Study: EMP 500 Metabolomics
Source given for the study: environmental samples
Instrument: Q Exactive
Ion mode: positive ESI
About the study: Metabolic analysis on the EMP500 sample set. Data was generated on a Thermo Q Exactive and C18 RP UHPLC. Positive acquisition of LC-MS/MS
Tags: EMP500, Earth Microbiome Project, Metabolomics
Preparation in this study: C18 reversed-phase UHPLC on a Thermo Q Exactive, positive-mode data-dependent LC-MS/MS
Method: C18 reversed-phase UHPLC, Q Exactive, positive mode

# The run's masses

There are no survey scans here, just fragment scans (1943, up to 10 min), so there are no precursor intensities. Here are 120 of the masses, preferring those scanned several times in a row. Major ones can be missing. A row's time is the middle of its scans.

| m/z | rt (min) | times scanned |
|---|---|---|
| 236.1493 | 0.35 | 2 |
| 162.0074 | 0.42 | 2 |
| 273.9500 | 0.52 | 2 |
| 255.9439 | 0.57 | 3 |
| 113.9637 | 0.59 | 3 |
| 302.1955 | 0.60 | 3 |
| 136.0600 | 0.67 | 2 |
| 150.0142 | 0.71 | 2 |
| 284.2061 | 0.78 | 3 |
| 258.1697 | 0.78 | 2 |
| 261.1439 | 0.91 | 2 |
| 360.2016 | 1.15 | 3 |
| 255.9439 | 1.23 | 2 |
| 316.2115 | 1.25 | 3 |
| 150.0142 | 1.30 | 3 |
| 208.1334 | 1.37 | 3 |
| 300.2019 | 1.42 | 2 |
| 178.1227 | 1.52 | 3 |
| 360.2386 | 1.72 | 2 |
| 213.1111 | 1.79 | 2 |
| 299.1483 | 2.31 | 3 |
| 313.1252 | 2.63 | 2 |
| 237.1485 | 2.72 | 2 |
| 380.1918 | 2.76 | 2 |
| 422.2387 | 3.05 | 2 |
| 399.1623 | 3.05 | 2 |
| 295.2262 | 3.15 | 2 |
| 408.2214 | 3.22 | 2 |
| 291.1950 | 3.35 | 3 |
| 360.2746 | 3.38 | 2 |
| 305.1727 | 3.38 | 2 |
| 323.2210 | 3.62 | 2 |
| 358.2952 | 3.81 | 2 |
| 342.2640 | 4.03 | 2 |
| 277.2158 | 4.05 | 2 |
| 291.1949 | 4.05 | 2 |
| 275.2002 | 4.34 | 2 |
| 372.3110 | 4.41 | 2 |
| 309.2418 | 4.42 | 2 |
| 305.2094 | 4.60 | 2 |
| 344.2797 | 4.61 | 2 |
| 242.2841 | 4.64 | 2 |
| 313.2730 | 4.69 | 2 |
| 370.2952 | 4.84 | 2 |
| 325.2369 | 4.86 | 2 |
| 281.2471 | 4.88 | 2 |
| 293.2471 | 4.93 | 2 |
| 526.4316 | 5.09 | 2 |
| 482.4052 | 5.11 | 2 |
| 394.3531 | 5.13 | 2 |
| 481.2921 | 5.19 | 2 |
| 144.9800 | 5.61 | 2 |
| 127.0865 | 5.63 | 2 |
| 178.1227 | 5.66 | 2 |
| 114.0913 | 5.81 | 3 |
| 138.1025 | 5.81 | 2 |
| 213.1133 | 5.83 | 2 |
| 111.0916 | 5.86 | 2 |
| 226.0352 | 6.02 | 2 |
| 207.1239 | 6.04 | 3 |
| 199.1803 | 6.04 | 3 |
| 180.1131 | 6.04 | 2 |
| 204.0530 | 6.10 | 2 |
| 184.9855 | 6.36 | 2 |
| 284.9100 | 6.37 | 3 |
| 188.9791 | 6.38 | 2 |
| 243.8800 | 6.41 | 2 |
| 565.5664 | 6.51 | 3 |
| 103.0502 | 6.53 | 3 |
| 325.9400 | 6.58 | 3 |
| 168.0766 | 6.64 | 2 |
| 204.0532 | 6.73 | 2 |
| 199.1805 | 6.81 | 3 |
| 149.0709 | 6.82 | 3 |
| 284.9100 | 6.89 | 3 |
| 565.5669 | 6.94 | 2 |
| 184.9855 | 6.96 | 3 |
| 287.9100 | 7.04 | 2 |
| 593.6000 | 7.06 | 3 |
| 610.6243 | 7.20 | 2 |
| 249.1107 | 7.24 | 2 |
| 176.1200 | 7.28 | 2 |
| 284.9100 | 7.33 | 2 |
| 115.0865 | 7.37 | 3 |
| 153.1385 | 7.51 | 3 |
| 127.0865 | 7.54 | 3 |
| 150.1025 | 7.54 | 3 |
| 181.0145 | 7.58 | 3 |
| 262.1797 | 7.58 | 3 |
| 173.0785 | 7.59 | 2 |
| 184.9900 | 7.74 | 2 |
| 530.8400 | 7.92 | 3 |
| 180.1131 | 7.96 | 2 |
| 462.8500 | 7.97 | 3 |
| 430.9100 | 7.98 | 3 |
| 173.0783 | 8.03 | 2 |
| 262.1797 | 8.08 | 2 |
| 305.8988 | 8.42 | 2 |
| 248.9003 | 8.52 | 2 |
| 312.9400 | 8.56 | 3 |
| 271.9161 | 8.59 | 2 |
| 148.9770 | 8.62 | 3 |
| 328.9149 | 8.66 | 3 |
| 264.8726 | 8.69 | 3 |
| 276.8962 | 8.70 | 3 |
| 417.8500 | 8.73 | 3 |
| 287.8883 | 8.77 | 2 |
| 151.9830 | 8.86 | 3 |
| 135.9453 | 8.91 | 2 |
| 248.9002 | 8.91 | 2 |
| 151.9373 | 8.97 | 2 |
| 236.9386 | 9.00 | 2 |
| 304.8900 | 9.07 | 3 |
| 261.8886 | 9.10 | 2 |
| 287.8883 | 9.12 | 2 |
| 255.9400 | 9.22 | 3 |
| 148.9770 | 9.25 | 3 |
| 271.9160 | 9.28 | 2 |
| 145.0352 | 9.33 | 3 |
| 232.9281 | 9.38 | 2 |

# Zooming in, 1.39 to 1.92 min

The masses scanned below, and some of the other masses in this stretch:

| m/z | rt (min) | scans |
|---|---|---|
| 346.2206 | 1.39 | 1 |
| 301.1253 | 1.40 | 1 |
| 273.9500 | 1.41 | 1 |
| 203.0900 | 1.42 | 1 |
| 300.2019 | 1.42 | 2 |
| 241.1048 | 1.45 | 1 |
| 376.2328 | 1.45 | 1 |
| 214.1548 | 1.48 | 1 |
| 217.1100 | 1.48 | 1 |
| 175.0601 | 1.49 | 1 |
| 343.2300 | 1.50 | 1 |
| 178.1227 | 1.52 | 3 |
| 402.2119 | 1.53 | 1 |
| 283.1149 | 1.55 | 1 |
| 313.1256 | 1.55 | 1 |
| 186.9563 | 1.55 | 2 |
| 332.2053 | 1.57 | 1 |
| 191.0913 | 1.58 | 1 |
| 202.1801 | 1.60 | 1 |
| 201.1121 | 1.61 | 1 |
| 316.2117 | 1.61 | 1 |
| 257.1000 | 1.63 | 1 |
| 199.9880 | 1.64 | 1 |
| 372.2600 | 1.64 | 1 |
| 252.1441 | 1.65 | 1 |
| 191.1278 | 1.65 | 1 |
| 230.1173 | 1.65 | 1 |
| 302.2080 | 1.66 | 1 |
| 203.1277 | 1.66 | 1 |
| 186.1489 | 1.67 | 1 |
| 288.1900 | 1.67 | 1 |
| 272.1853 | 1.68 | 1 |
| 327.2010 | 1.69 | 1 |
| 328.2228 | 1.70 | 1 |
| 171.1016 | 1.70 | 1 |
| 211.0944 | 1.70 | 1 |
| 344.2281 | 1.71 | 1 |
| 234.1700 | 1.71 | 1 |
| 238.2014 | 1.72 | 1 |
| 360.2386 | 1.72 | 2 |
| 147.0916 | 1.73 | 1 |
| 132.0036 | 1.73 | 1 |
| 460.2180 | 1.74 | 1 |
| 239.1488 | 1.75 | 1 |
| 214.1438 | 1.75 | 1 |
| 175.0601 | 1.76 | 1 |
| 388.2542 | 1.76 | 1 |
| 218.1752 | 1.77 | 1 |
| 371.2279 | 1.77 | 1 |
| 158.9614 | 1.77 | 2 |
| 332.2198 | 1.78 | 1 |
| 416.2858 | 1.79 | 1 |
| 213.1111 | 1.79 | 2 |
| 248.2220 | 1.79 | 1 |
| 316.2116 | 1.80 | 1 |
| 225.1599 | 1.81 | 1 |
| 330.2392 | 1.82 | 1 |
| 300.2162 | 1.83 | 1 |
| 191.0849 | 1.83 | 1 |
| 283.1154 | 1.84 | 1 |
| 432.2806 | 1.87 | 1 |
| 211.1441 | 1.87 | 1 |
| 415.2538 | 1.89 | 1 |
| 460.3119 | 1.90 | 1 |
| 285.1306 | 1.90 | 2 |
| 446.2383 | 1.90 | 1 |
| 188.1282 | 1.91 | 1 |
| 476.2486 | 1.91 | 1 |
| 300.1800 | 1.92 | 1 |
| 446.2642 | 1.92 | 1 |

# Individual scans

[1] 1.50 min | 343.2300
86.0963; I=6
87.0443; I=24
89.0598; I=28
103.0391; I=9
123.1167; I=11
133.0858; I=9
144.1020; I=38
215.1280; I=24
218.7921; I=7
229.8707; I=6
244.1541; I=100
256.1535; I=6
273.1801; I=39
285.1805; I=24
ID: By mass alone: 144.1020 C7H14NO2+, 123.1167 C9H15+, 103.0391 C4H7O3+, 89.0598 C4H9O2+, 87.0443 C4H7O2+, 86.0963 C5H12N+. Possible markers: 89.0598 (polyethylene glycol unit). No formula scored well. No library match.

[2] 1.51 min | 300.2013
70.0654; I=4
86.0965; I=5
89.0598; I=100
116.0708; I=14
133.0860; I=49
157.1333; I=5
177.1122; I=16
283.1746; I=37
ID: [M+NH4]+ of C12H26O7: Hexaethylene glycol, OCCOCCOCCOCCOCCOCCO. Class: Organooxygen compounds.
Peak formulas, by exact mass: 283.1746: C12H27O7+ loss of NH3 | 133.0860: C6H13O3+ (piece *CCOCCOCCO) | 89.0598: C4H9O2+ (piece *CCOCCO)
Structure candidates for C12H26O7 [M+NH4]+, most likely first: 93% Hexaethylene glycol, OCCOCCOCCOCCOCCOCCO | 7% other

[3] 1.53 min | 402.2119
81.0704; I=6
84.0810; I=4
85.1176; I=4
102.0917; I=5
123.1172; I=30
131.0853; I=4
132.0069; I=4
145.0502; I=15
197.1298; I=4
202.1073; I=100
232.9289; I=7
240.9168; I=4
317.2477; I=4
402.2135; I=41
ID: Likely formula C19H31NO8 ([M+H]+, ion C19H32NO8+). Class: Carboxylic acids and derivatives.
Peak formulas, by exact mass: 402.2135: C19H32NO8+ (precursor) | 202.1073: C9H16NO4+ | 145.0502: C6H9O4+ | 123.1172: C9H15+ | 102.0917: C5H12NO+ | 81.0704: C6H9+
Structure candidates for C19H31NO8 [M+H]+, most likely first: 22% CC1(C)CC(OC(=O)CCC(=O)O)CC(C)(C)N1CCOC(=O)CCC(=O)O (in silico) | 78% other

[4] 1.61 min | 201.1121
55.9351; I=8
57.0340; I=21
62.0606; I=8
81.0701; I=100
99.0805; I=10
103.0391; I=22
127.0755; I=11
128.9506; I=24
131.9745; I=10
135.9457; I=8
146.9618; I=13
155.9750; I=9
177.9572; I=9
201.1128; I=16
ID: The ion is C10H17O4+.
Peak formulas, by exact mass: 201.1128: C10H17O4+ (precursor) | 127.0755: C7H11O2+ loss of C3H6O2 | 103.0391: C4H7O3+ loss of C6H10O | 99.0805: C6H11O+ | 81.0701: C6H9+ | 57.0340: C3H5O+

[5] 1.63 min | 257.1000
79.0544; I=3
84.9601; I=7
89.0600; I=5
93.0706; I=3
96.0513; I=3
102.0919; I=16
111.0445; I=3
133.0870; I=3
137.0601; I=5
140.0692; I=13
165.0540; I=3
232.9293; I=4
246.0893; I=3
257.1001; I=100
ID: By mass alone: 102.0919 C5H12NO+, 93.0706 C7H9+, 89.0600 C4H9O2+, 79.0544 C6H7+. Possible markers: 89.0600 (polyethylene glycol unit). No formula scored well. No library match.

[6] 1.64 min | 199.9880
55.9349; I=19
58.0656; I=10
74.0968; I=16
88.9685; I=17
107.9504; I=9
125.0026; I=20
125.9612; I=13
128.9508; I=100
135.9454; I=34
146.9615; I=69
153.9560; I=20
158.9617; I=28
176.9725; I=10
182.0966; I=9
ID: Likely inorganic or metal-containing ion.

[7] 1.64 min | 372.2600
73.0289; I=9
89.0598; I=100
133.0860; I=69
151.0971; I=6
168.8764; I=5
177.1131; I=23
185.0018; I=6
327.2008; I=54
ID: Likely formula C16H34O8 ([M+NH4]+, ion C16H38NO8+). Class: Organooxygen compounds.
Peak formulas, by exact mass: 327.2008: C14H31O8+ loss of C2H7N | 177.1131: C8H17O4+ | 151.0971: C6H15O4+ | 133.0860: C6H13O3+ | 89.0598: C4H9O2+ | 73.0289: C3H5O2+
Structure candidates for C16H34O8 [M+NH4]+, most likely first: 20% CCOCCOCCOCCOCCOCCOCCOCCO | 80% other

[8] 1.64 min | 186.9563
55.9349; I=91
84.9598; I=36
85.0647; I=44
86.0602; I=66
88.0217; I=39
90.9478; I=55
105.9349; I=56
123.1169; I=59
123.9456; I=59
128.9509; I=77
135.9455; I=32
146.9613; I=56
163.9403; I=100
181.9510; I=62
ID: Likely inorganic or metal-containing ion.

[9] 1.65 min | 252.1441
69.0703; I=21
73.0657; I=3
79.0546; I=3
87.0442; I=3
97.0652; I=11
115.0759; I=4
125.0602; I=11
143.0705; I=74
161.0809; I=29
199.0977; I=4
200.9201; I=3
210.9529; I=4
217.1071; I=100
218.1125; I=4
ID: The ion is C10H22NO6+. Class: Hydroxy acids and derivatives.
Peak formulas, by exact mass: 217.1071: C10H17O5+ loss of H2O + NH3 | 161.0809: C7H13O4+ loss of C3H9NO2 | 143.0705: C7H11O3+ | 125.0602: C7H9O2+ | 97.0652: C6H9O+ | 69.0703: C5H9+

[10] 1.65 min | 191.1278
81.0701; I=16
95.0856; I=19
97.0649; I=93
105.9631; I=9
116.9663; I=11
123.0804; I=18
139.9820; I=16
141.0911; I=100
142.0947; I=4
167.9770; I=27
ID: Likely formula C9H18O4 ([M+H]+, ion C9H19O4+).
Peak formulas, by exact mass: 141.0911: C8H13O2+ | 123.0804: C8H11O+ | 97.0649: C6H9O+ | 95.0856: C7H11+ | 81.0701: C6H9+

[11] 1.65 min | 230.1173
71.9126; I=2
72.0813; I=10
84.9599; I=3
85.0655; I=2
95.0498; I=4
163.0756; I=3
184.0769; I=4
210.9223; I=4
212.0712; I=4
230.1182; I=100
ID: Precursor loses C2H6O to 184.0769. By mass alone: 95.0498 C6H7O+, 85.0655 C5H9O+, 72.0813 C4H10N+. No formula scored well. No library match.

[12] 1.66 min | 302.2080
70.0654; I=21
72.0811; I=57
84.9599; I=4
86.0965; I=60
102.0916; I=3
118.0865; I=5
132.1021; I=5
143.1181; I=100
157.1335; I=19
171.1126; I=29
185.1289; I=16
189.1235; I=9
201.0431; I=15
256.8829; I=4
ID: Likely formula C14H27N3O4 ([M+H]+, ion C14H28N3O4+).
Peak formulas, by exact mass: 189.1235: C8H17N2O3+ | 185.1289: C9H17N2O2+ | 171.1126: C8H15N2O2+ | 157.1335: C8H17N2O+ | 143.1181: C7H15N2O+ | 132.1021: C6H14NO2+ | 118.0865: C5H12NO2+ | 86.0965: C5H12N+ | 72.0811: C4H10N+ | 70.0654: C4H8N+
Structure candidates for C14H27N3O4 [M+H]+, most likely first: 17% Ala-Val-Ile, CCC(C)C(NC(=O)C(NC(=O)C(C)N)C(C)C)C(=O)O | 12% Ala-Val-Leu, CC(C)CC(NC(=O)C(NC(=O)C(C)N)C(C)C)C(=O)O | 71% other

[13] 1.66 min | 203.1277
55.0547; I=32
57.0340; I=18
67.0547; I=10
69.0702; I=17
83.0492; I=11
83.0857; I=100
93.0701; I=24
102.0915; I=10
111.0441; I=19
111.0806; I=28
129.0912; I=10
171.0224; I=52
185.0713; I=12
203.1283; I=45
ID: The ion is C10H19O4+.
Peak formulas, by exact mass: 203.1283: C10H19O4+ (precursor) | 129.0912: C7H13O2+ loss of C3H6O2 | 111.0806: C7H11O+ loss of C3H8O3 | 111.0441: C6H7O2+ | 93.0701: C7H9+ | 83.0857: C6H11+ | 83.0492: C5H7O+ | 69.0702: C5H9+ | 67.0547: C5H7+ | 57.0340: C3H5O+ | 55.0547: C4H7+
Structure candidates for C10H18O4 [M+H]+, most likely first: 10% C=CCCCCC(=O)OCC(O)CO (in silico) | 90% other

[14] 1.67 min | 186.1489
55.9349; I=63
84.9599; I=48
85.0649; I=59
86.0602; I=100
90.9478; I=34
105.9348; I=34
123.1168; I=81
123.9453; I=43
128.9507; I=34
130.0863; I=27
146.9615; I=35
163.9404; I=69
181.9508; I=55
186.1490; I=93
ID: The ion is C10H20NO2+. Much of the strong signal is not assigned to this ion.

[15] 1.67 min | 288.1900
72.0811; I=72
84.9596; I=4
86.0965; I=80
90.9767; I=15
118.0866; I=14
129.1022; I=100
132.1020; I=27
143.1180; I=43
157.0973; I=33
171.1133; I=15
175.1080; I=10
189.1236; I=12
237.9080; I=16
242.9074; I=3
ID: Likely formula C13H25N3O4 ([M+H]+, ion C13H26N3O4+). Class: Carboxylic acids and derivatives.
Peak formulas, by exact mass: 189.1236: C8H17N2O3+ loss of C5H9NO | 175.1080: C7H15N2O3+ | 171.1133: C8H15N2O2+ | 157.0973: C7H13N2O2+ | 143.1180: C7H15N2O+ | 132.1020: C6H14NO2+ | 129.1022: C6H13N2O+ | 118.0866: C5H12NO2+ | 86.0965: C5H12N+ | 72.0811: C4H10N+
Structure candidates for C13H25N3O4 [M+H]+, most likely first: 32% Gly-Val-Leu, CC(C)CC(NC(=O)C(NC(=O)CN)C(C)C)C(=O)O | 7% Gly-Val-Ile, CCC(C)C(NC(=O)C(NC(=O)CN)C(C)C)C(=O)O | 61% other

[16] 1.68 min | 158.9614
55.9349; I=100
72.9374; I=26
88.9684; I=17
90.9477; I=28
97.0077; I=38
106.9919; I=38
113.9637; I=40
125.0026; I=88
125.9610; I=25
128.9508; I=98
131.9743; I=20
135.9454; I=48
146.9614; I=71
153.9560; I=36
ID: Likely salt cluster ion.

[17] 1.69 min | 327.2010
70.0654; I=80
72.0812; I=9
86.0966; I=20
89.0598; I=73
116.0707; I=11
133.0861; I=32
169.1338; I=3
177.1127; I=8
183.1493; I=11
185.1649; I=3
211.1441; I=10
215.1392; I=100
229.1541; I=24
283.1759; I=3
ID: By mass alone: 133.0861 C6H13O3+, 116.0707 C5H10NO2+, 89.0598 C4H9O2+, 86.0966 C5H12N+, 72.0812 C4H10N+, 70.0654 C4H8N+. Possible markers: 133.0861 (polyethylene glycol unit), 89.0598 (polyethylene glycol unit), 86.0966 (leucine or isoleucine immonium). Ranked ion formulas (unconfirmed): C15H27N4O4+ 0.13. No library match.

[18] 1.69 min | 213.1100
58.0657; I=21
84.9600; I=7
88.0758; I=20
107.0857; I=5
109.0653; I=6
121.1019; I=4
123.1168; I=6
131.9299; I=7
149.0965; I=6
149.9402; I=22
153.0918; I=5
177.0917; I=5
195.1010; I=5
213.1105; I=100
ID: By mass alone: 88.0758 C4H10NO+, 58.0657 C3H8N+. No formula scored well. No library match.

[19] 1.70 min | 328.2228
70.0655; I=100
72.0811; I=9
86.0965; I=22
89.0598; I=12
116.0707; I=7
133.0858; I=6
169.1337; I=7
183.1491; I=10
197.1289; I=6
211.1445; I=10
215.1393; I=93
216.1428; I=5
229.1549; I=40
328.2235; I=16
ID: Likely formula C16H29N3O4 ([M+H]+, ion C16H30N3O4+).
Peak formulas, by exact mass: 328.2235: C16H30N3O4+ (precursor) | 229.1549: C11H21N2O3+ loss of C5H9NO | 215.1393: C10H19N2O3+ | 211.1445: C11H19N2O2+ | 197.1289: C10H17N2O2+ | 183.1491: C10H19N2O+ | 169.1337: C9H17N2O+ | 116.0707: C5H10NO2+ | 86.0965: C5H12N+ | 72.0811: C4H10N+ | 70.0655: C4H8N+
Structure candidates for C16H29N3O4 [M+H]+, most likely first: 18% Diprotin B, CC(C)CC(NC(=O)C1CCCN1C(=O)C(N)C(C)C)C(=O)O | 12% CCC(C)C(NC(=O)C1CCCN1C(=O)C(N)C(C)C)C(=O)O | 11% Ile-Pro-Val, CCC(C)C(N)C(=O)N1CCCC1C(=O)NC(C(=O)O)C(C)C | 4% Leu-Pro-Val, CC(C)CC(N)C(=O)N1CCCC1C(=O)NC(C(=O)O)C(C)C | 55% other

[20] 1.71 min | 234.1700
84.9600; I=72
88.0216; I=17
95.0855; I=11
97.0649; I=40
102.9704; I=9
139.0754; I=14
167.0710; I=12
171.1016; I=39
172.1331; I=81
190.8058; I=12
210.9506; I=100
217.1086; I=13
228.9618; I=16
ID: Ion formula probably C11H24NO4+. A better scan would help confirm this.

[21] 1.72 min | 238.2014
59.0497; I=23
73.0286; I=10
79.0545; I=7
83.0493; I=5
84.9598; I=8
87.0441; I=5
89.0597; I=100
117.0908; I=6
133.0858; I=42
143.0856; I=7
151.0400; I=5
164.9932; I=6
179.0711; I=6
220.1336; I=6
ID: Ion formula probably C11H28NO4+. Class: Organooxygen compounds.
Peak formulas, by exact mass: 117.0908: C6H13O2+ | 89.0597: C4H9O2+ | 87.0441: C4H7O2+ | 83.0493: C5H7O+ | 79.0545: C6H7+ | 73.0286: C3H5O2+ | 59.0497: C3H7O+
Structure candidates for C11H24O4 [M+NH4]+, most likely first: 6% 2-[2-(2-pentoxyethoxy)ethoxy]ethanol, CCCCCOCCOCCOCCO | 4% 1-[2-[2-(2-methoxyethoxy)ethoxy]ethoxy]butane, CCCCOCCOCCOCCOC | 90% other

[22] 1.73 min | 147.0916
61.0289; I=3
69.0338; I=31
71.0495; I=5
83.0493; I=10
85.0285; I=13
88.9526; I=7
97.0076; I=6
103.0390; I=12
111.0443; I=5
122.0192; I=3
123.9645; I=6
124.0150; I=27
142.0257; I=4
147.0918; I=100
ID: Ion formula probably C9H11N2+. The call may need more than this one scan.

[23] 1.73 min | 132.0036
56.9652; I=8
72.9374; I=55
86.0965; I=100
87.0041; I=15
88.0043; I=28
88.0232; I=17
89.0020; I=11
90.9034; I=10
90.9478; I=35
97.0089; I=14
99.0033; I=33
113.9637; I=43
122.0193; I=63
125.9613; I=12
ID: No formula scored well. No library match.

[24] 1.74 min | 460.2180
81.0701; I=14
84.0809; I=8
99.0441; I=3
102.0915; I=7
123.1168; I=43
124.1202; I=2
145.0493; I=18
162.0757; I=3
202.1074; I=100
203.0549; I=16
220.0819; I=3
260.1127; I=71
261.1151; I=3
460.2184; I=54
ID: Ion formula probably C21H34NO10+.
Peak formulas, by exact mass: 460.2184: C21H34NO10+ (precursor) | 260.1127: C11H18NO6+ | 203.0549: C8H11O6+ | 202.1074: C9H16NO4+ | 145.0493: C6H9O4+ | 123.1168: C9H15+ | 102.0915: C5H12NO+ | 84.0809: C5H10N+ | 81.0701: C6H9+
Structure candidates for C21H33NO10 [M+H]+, most likely first: 11% CC1(C)CC(OC(=O)CCC(=O)O)CC(C)(C)N1CCOC(=O)CCC(=O)OCC(=O)O (in silico) | 89% other

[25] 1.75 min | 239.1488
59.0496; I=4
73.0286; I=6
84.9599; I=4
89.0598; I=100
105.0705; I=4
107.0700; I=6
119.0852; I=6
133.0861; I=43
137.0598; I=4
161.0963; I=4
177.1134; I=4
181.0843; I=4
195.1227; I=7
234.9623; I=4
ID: [M+H]+ of C10H22O6, probably pentaethylene glycol, OCCOCCOCCOCCOCCO. Class: Organooxygen compounds.
Peak formulas, by exact mass: 195.1227: C8H19O5+ loss of C2H4O | 137.0598: C8H9O2+ | 133.0861: C6H13O3+ (piece *CCOCCOCCO) | 119.0852: C9H11+ | 107.0700: C4H11O3+ (piece *OCCOCCO) | 105.0705: C8H9+ | 89.0598: C4H9O2+ (piece *CCOCCO) | 73.0286: C3H5O2+ | 59.0496: C3H7O+
Structure candidates for C10H22O6 [M+H]+, most likely first: 87% pentaethylene glycol, OCCOCCOCCOCCOCCO | 13% other

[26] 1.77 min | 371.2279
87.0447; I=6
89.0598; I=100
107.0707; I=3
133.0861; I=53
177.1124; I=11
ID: [M+H]+ of C16H34O9, probably Octaethylene glycol, OCCOCCOCCOCCOCCOCCOCCOCCO. Class: Organooxygen compounds.
Peak formulas, by exact mass: 177.1124: C8H17O4+ (piece *CCOCCOCCOCCO) | 133.0861: C6H13O3+ (piece *CCOCCOCCO) | 89.0598: C4H9O2+ (piece *CCOCCO) | 87.0447: C4H7O2+
Structure candidates for C16H34O9 [M+H]+, most likely first: 74% Octaethylene glycol, OCCOCCOCCOCCOCCOCCOCCOCCO | 26% other

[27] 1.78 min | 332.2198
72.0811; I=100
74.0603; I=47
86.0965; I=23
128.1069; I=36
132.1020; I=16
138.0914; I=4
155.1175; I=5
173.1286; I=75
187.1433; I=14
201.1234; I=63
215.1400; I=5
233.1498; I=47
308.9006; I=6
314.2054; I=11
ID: Likely formula C15H29N3O5 ([M+H]+, ion C15H30N3O5+). Class: Polypeptides.
Peak formulas, by exact mass: 233.1498: C10H21N2O4+ loss of C5H9NO | 215.1400: C10H19N2O3+ | 201.1234: C9H17N2O3+ | 187.1433: C9H19N2O2+ | 173.1286: C8H17N2O2+ | 155.1175: C8H15N2O+ | 132.1020: C6H14NO2+ | 128.1069: C7H14NO+ | 86.0965: C5H12N+ | 74.0603: C3H8NO+ | 72.0811: C4H10N+
Structure candidates for C15H29N3O5 [M+H]+, most likely first: 16% Val-Thr-Leu, CC(C)CC(NC(=O)C(NC(=O)C(N)C(C)C)C(C)O)C(=O)O | 6% Val-Thr-Ile, CCC(C)C(NC(=O)C(NC(=O)C(N)C(C)C)C(C)O)C(=O)O | 78% other

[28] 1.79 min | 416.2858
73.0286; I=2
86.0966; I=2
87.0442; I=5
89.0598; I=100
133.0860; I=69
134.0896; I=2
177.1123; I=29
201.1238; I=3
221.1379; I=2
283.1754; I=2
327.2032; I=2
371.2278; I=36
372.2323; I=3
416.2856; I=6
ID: Likely formula C18H38O9 ([M+NH4]+, ion C18H42NO9+). Class: Organooxygen compounds.
Peak formulas, by exact mass: 416.2856: C18H42NO9+ (precursor) | 371.2278: C16H35O9+ loss of C2H7N | 177.1123: C8H17O4+ | 133.0860: C6H13O3+ | 89.0598: C4H9O2+ | 87.0442: C4H7O2+
Structure candidates for C18H38O9 [M+NH4]+, most likely first: 41% 3,6,9,12,15,18,21,24-octaoxahexacosan-1-ol, CCOCCOCCOCCOCCOCCOCCOCCOCCO | 59% other

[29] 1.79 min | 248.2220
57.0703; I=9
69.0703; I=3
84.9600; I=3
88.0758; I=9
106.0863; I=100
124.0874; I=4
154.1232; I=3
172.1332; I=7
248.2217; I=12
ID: Likely formula C13H29NO3 ([M+H]+, ion C13H30NO3+). Class: Organonitrogen compounds.
Peak formulas, by exact mass: 248.2217: C13H30NO3+ (precursor) | 106.0863: C4H12NO2+ | 88.0758: C4H10NO+ | 57.0703: C4H9+

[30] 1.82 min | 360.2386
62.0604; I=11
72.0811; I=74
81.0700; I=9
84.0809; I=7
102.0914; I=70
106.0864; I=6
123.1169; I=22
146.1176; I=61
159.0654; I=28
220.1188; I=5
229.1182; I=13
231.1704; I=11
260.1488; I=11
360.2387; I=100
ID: Likely formula C18H33NO6 ([M+H]+, ion C18H34NO6+). A better scan would help confirm this.
Peak formulas, by exact mass: 360.2387: C18H34NO6+ (precursor) | 260.1488: C12H22NO5+ | 220.1188: C9H18NO5+ | 159.0654: C7H11O4+ | 146.1176: C7H16NO2+ | 123.1169: C9H15+ | 106.0864: C4H12NO2+ | 102.0914: C5H12NO+ | 84.0809: C5H10N+ | 81.0700: C6H9+ | 72.0811: C4H10N+ | 62.0604: C2H8NO+

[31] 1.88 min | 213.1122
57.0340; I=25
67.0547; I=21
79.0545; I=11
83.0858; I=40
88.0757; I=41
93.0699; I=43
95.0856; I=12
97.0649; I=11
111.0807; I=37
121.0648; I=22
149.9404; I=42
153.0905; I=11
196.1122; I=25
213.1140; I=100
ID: Precursor loses C2H4O2 to 153.0905, C6H10O4 to 67.0547. By mass alone: 111.0807 C7H11O+, 97.0649 C6H9O+, 95.0856 C7H11+, 93.0699 C7H9+, 88.0757 C4H10NO+, 83.0858 C6H11+, 79.0545 C6H7+, 67.0547 C5H7+, 57.0340 C3H5O+. No formula scored well. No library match.

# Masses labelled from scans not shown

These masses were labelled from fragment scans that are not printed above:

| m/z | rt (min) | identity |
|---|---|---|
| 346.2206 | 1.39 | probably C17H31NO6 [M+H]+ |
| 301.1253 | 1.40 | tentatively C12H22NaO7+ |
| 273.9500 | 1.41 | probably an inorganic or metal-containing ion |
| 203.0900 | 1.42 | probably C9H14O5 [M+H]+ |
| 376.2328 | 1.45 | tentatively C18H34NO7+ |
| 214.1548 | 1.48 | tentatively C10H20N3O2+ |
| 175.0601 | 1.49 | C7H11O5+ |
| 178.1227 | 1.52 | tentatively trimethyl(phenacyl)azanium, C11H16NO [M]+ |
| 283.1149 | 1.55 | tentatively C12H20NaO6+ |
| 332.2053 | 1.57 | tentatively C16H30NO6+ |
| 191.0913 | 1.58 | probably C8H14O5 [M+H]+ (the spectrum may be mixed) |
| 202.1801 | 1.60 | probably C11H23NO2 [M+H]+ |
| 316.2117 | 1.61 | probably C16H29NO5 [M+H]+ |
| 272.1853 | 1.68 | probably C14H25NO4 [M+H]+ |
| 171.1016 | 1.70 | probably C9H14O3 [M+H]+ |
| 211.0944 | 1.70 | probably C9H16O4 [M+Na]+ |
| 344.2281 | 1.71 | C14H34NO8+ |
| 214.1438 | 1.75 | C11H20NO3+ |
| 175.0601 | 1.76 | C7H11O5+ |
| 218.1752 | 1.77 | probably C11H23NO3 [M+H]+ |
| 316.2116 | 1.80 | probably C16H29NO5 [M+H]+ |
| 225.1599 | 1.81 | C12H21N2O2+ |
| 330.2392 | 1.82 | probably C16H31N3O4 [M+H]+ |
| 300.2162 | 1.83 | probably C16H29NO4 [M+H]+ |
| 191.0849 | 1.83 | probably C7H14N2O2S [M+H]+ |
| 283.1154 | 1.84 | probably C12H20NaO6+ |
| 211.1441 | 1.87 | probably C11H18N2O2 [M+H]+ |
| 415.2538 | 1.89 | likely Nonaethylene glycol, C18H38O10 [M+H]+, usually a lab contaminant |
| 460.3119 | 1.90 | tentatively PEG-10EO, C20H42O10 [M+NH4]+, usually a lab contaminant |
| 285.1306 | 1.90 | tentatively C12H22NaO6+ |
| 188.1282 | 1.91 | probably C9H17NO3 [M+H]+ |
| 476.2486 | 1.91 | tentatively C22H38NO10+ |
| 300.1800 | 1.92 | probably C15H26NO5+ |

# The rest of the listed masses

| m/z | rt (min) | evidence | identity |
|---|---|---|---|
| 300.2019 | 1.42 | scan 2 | Hexaethylene glycol, C12H26O7 [M+NH4]+, usually a lab contaminant |
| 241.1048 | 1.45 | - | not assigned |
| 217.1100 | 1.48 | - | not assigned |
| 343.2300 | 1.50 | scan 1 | not assigned |
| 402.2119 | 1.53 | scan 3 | probably C19H31NO8 [M+H]+ |
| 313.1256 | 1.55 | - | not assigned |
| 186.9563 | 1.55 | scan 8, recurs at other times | probably an inorganic or metal-containing ion (perhaps background, or a peak's tail) |
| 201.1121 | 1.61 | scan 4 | C10H17O4+ |
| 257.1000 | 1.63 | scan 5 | not assigned |
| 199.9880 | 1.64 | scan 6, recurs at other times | probably an inorganic or metal-containing ion (perhaps background, or a peak's tail) |
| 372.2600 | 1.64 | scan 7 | probably C16H34O8 [M+NH4]+, in a PEG-type series, so probably a contaminant |
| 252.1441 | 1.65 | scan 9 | C10H22NO6+ |
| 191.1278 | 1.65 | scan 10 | probably C9H18O4 [M+H]+ |
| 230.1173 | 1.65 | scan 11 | not assigned |
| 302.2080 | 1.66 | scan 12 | probably C14H27N3O4 [M+H]+ |
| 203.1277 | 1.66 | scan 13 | C10H19O4+ |
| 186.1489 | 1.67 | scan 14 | probably C10H20NO2+ (the spectrum may be mixed) |
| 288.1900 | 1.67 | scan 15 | probably C13H25N3O4 [M+H]+ |
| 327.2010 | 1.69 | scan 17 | not assigned |
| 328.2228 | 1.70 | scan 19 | probably C16H29N3O4 [M+H]+ |
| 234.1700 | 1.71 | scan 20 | tentatively C11H24NO4+ |
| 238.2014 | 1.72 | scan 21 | tentatively C11H28NO4+ |
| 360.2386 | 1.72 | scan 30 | probably C18H33NO6 [M+H]+ |
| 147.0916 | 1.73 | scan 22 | tentatively C9H11N2+ |
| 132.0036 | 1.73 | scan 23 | not assigned |
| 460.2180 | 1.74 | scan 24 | tentatively C21H34NO10+ |
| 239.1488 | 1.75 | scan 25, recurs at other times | likely pentaethylene glycol, C10H22O6 [M+H]+, usually a lab contaminant (perhaps background, or a peak's tail) |
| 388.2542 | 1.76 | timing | probably [M+NH4]+ of the molecule that gives 371.2279 (likely Octaethylene glycol), usually a lab contaminant |
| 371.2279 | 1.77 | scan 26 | likely Octaethylene glycol, C16H34O9 [M+H]+, usually a lab contaminant |
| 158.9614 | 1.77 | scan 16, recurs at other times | probably a salt cluster ion (perhaps background, or a peak's tail) |
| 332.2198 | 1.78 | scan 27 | probably C15H29N3O5 [M+H]+ |
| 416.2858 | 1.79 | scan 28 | probably C18H38O9 [M+NH4]+, in a PEG-type series, so probably a contaminant |
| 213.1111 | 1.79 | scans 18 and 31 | not assigned |
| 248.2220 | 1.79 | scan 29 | probably C13H29NO3 [M+H]+ |
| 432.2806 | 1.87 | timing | probably [M+NH4]+ of the molecule that gives 415.2538 (likely Nonaethylene glycol), usually a lab contaminant |
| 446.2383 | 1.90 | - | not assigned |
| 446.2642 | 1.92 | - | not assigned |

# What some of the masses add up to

- At 1.77 min, 2 masses probably come from one molecule, likely Octaethylene glycol (C16H34O9), usually a lab contaminant: 371.2279 [M+H]+ and 388.2542 [M+NH4]+.
- At 1.89 min, 2 masses probably come from one molecule, likely Nonaethylene glycol (C18H38O10), usually a lab contaminant: 415.2538 [M+H]+ and 432.2806 [M+NH4]+.